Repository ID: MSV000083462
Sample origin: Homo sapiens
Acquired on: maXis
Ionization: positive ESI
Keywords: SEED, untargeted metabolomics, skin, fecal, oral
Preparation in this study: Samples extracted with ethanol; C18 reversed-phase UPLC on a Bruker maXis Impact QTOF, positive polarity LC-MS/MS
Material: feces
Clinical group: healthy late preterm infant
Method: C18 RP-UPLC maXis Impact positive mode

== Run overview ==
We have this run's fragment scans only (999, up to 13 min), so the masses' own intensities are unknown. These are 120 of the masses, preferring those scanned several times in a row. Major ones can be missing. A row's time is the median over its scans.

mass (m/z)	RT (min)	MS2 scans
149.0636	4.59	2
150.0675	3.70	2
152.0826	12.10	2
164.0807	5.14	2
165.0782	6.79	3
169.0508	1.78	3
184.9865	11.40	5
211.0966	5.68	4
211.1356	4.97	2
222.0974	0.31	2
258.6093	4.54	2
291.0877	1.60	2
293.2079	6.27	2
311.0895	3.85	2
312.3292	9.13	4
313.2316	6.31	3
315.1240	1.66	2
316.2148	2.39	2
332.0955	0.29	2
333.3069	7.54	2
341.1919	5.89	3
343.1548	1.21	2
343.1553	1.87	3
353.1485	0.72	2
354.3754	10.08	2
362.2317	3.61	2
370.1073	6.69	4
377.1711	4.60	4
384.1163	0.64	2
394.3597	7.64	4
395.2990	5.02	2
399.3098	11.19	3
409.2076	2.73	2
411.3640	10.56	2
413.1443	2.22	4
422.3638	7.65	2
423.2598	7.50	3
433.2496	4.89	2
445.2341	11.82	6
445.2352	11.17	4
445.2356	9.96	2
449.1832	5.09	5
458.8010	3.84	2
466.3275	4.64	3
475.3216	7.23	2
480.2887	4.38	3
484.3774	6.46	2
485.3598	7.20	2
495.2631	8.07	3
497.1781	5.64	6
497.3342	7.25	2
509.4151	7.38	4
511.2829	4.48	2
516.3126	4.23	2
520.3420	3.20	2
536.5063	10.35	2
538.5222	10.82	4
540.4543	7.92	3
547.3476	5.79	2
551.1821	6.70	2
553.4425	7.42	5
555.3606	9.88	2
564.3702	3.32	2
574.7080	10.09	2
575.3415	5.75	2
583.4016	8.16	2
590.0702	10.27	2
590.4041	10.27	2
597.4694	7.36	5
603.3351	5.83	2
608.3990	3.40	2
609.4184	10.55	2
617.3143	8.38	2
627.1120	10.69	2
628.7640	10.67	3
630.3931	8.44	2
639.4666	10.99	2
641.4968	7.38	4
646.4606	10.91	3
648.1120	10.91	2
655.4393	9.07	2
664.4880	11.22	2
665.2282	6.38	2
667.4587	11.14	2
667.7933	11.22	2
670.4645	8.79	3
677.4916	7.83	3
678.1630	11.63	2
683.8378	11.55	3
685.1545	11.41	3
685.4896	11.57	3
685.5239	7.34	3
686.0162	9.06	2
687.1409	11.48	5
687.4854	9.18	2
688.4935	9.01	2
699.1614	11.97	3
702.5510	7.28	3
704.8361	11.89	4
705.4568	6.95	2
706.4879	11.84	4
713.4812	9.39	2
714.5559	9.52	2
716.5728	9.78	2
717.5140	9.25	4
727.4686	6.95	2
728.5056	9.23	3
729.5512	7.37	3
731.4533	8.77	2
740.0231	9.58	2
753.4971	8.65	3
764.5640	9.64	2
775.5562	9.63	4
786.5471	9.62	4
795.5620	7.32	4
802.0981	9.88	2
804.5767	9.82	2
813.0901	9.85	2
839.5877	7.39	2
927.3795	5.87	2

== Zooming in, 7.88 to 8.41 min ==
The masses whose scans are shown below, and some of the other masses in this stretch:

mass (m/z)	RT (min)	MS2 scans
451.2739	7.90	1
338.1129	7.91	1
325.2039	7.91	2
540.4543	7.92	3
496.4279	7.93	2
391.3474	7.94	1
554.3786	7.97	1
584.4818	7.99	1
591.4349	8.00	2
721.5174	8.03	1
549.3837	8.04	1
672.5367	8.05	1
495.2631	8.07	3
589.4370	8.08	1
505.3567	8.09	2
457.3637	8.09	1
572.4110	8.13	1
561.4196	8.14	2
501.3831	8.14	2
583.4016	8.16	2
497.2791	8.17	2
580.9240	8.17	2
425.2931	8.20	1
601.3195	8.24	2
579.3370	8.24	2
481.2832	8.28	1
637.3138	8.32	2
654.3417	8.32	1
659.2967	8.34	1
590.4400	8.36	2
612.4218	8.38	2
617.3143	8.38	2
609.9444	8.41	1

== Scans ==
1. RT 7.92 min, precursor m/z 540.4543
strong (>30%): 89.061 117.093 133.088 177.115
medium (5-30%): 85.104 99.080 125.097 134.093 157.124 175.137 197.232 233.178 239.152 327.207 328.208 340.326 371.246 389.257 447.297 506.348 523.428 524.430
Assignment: Best ion formula, uncertain: C28H62NO8+. A better scan would help confirm this. (p = 0.75).
Peak assignments: 99.080: C6H11O+ | 117.093: C6H13O2+ | 125.097: C8H13O+ | 157.124: C9H17O2+ | 233.178: C12H25O4+ | 239.152: C10H23O6+ | 327.207: C14H31O8+ | 523.428: C28H59O8+ (loss of NH3)

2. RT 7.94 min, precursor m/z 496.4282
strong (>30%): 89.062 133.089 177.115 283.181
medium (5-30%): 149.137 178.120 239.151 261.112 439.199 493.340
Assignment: Best ion formula, uncertain: C26H58NO7+. A better scan would help confirm this. (p = 0.84).
Peak assignments: 239.151: C10H23O6+

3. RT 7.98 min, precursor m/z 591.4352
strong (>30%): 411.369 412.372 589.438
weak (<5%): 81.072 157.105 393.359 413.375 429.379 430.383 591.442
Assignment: Best ion formula, uncertain: C35H59O7+. A better scan would help confirm this. (p = 0.76).
Peak assignments: 411.369: C29H47O+ (loss of C6H12O6)
Possible structures for C35H58O7 [M+H]+ (probability): CCC(CCC(C)C1CCC2C3C(=O)C=C4CC(OC5OC(CO)C(O)C(O)C5O)CCC4(C)C3CCC12C)C(C)C 0.34 | none of these 0.66

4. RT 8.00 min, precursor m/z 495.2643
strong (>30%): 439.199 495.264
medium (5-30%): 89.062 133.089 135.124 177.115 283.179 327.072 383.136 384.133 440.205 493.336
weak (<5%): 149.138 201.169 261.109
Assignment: Mass differences fit C4H8 to 439.199. By mass alone: 89.062 C4H9O2+.

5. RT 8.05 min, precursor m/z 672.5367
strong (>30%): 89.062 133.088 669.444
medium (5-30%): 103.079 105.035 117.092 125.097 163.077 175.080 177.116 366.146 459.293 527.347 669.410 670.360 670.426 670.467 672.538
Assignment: Best ion formula, uncertain: C34H74NO11+. A better scan would help confirm this. (p = 0.66).
Peak assignments: 89.062: C4H9O2+ | 105.035: C7H5O+ | 117.092: C6H13O2+ | 125.097: C8H13O+ | 133.088: C6H13O3+ | 163.077: C10H11O2+ | 672.538: precursor

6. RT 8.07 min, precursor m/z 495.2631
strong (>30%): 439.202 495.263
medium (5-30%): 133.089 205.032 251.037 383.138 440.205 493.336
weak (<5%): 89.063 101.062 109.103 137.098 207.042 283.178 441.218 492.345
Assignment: Best ion formula, uncertain: C30H40O4P+. A better scan would help confirm this.

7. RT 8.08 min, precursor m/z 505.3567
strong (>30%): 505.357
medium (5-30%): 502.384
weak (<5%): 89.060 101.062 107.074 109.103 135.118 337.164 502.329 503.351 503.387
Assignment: By mass alone: 109.103 C8H13+, 89.060 C4H9O2+.

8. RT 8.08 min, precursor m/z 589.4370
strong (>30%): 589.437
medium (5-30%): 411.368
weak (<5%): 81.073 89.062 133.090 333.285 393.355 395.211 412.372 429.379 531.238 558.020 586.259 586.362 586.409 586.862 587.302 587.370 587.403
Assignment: Best ion formula, uncertain: C30H62NaO9+. Another ion of the same compound would help confirm this.

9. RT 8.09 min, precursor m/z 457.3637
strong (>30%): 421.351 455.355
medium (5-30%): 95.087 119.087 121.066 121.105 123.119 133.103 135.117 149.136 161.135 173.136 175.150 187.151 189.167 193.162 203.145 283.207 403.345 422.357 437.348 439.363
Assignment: By mass alone: 123.119 C9H15+, 95.087 C7H11+.

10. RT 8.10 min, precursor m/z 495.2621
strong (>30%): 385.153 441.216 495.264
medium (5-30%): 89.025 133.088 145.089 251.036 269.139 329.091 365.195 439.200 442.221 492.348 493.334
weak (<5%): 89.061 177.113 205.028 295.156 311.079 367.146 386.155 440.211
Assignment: Best ion formula, uncertain: C30H40O4P+. A better scan would help confirm this. (p = 0.70).
Peak assignments: 365.195: C27H25O+ | 367.146: C22H24O3P+ (loss of C8H16O) | 441.216: C26H34O4P+ (loss of C4H6) | 495.264: precursor
Possible structures for C30H39O4P [M+H]+ (probability): tris(4-tert-butylphenyl) phosphate, CC(C)(C)c1ccc(OP(=O)(Oc2ccc(C(C)(C)C)cc2)Oc2ccc(C(C)(C)C)cc2)cc1 0.22 | tris[4-(2-methylpropyl)phenyl] phosphate, CC(C)Cc1ccc(OP(=O)(Oc2ccc(CC(C)C)cc2)Oc2ccc(CC(C)C)cc2)cc1 0.08 | Tris(tert-butylphenyl) phosphate, CC(C)(C)c1ccccc1OP(=O)(Oc1ccccc1C(C)(C)C)Oc1ccccc1C(C)(C)C 0.03 | none of these 0.67

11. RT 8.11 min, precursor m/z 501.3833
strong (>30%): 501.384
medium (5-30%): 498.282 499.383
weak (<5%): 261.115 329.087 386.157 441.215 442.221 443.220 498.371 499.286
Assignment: Best ion formula, uncertain: C26H54NaO7+. Another ion of the same compound would help confirm this.

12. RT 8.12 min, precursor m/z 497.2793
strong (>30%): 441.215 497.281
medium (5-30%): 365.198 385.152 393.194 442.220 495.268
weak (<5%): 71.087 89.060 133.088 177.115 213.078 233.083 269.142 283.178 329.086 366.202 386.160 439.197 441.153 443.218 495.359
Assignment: [M+Na]+ of C28H43O4P; best candidate, uncertain: bis(2,4-ditert-butylphenyl) hydrogen phosphate, CC(C)(C)c1ccc(OP(=O)(O)Oc2ccc(C(C)(C)C)cc2C(C)(C)C)c(C(C)(C)C)c1. (p = 0.53). Class: Organic phosphoric acids and derivatives. Another ion of the same compound would help confirm this.
Peak assignments: 385.152: C20H27NaO4P+ (loss of C8H16) | 441.215: C24H35NaO4P+ (loss of C4H8) | 497.281: precursor

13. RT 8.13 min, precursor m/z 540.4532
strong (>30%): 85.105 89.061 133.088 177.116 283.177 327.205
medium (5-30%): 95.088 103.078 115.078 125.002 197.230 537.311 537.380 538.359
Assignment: Composition C28H62NO8+; not identified further. A better scan would help confirm this. (p = 0.97).
Peak assignments: 115.078: C6H11O2+ | 283.177: C12H27O7+ | 327.205: C14H31O8+

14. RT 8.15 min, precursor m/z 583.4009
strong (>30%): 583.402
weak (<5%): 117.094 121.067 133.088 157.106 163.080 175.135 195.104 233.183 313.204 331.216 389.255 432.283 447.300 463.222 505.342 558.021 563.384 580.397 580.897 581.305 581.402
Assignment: By mass alone: 117.094 C6H13O2+.

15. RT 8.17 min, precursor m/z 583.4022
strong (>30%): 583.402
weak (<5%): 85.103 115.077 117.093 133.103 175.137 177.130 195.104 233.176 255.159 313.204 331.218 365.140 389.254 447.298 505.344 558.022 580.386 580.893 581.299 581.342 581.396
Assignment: By mass alone: 85.103 C6H13+.

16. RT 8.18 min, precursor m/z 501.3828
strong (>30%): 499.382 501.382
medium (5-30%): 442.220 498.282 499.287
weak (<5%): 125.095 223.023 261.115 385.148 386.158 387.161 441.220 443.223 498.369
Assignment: Best ion formula, uncertain: C26H54NaO7+. Another ion of the same compound would help confirm this.

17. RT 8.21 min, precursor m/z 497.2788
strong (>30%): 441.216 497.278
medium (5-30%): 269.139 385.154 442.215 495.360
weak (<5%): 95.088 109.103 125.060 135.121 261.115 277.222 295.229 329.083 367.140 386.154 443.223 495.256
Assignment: [M+Na]+ of C28H43O4P; best candidate, uncertain: bis(2,4-ditert-butylphenyl) hydrogen phosphate, CC(C)(C)c1ccc(OP(=O)(O)Oc2ccc(C(C)(C)C)cc2C(C)(C)C)c(C(C)(C)C)c1. Another ion of the same compound would help confirm this. (p = 0.50).
Peak assignments: 95.088: C7H11+ | 109.103: C8H13+ | 385.154: C20H27NaO4P+ (loss of C8H16) | 441.216: C24H35NaO4P+ (loss of C4H8) | 497.278: precursor

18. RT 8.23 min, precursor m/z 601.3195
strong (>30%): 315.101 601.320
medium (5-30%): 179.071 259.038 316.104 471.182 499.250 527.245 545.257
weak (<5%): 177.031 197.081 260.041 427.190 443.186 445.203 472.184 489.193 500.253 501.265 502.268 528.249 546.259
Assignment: Ion C28H51NaO10P+, likely [M+Na]+ of C28H51O10P; structure open. A better scan would help confirm this. (p = 0.77).
Peak assignments: 427.190: C19H33NaO7P+ (loss of C9H18O3) | 443.186: C19H33NaO8P+ (loss of C9H18O2) | 471.182: C20H33NaO9P+ (loss of C8H18O) | 527.245: C24H41NaO9P+ (loss of C4H10O) | 545.257: C24H43NaO10P+ (loss of C4H8) | 601.320: precursor

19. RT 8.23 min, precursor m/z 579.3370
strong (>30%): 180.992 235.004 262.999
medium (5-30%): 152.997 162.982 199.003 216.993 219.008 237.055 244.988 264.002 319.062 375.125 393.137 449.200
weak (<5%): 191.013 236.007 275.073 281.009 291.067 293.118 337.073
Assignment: Comes out with scan 18, and the two masses fit one molecule, C28H51O10P, as [M+Na]+ there and [M+H]+ here. So this ion is probably C28H52O10P+.

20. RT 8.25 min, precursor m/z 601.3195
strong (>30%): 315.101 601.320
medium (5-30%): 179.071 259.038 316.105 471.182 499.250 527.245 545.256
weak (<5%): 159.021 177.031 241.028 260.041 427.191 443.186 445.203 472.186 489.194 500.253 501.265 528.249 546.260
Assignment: Ion C28H51NaO10P+, likely [M+Na]+ of C28H51O10P; structure open. A better scan would help confirm this. (p = 0.76).
Peak assignments: 471.182: C20H33NaO9P+ (loss of C8H18O) | 527.245: C24H41NaO9P+ (loss of C4H10O) | 545.256: C24H43NaO10P+ (loss of C4H8) | 601.320: precursor

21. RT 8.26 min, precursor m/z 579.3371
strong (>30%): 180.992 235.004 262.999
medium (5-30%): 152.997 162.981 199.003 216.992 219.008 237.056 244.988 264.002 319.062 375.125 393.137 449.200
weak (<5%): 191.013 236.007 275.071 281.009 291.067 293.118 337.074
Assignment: Elutes with scan 18, and the two masses fit one molecule, C28H51O10P, as [M+Na]+ there and [M+H]+ here. The ion is then C28H52O10P+.

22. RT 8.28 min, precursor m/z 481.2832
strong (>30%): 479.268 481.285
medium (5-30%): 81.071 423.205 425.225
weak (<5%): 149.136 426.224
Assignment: Best ion formula, uncertain: C32H37N2O2+. A better scan would help confirm this.

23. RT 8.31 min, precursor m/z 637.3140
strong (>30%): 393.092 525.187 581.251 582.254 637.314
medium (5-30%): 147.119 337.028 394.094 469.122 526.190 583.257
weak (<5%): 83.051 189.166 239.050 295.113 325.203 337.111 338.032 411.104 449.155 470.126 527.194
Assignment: Mass differences fit C4H8 to 581.251. Formula candidates: C29H49O15+ 0.20.

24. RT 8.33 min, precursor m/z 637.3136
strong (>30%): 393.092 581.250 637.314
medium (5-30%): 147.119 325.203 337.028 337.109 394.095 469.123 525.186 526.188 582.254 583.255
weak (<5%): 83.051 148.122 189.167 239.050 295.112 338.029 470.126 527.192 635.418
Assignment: Mass differences fit C4H8 to 581.250. Formula candidates: C29H49O15+ 0.19.

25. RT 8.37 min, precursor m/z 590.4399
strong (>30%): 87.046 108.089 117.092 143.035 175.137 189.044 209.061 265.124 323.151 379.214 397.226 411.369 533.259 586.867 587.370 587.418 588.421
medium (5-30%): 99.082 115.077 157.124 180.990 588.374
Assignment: By mass alone: 87.046 C4H7O2+.

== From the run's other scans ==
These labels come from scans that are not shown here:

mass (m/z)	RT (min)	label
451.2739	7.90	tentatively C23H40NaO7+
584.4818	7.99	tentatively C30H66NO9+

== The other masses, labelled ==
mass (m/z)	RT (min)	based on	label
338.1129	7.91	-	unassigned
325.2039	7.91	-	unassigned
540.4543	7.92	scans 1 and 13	tentatively C28H62NO8+
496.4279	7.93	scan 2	tentatively C26H58NO7+
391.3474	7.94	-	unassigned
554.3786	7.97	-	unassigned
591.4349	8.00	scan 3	tentatively C35H59O7+
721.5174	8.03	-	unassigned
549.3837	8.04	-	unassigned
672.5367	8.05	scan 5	tentatively C34H74NO11+
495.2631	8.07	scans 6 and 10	tentatively C30H40O4P+
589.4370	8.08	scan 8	tentatively C30H62NaO9+
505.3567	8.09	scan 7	unassigned
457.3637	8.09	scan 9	unassigned
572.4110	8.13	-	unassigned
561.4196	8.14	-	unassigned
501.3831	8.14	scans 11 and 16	tentatively C26H54NaO7+
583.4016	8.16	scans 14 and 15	unassigned
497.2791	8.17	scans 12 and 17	tentatively bis(2,4-ditert-butylphenyl) hydrogen phosphate, C28H43O4P [M+Na]+, usually a lab contaminant
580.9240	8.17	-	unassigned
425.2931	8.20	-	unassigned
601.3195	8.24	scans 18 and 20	probably C28H51O10P [M+Na]+
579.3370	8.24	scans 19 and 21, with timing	probably [M+H]+ of the molecule that gives 601.3195 (C28H51O10P)
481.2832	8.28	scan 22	tentatively C32H37N2O2+
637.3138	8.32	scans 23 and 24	unassigned
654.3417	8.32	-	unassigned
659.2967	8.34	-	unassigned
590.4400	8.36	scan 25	unassigned
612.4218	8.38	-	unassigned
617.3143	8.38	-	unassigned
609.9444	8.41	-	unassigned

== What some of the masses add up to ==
- At 8.24 min, 2 masses probably come from one molecule, C28H51O10P: 601.3195 [M+Na]+ and 579.3370 [M+H]+.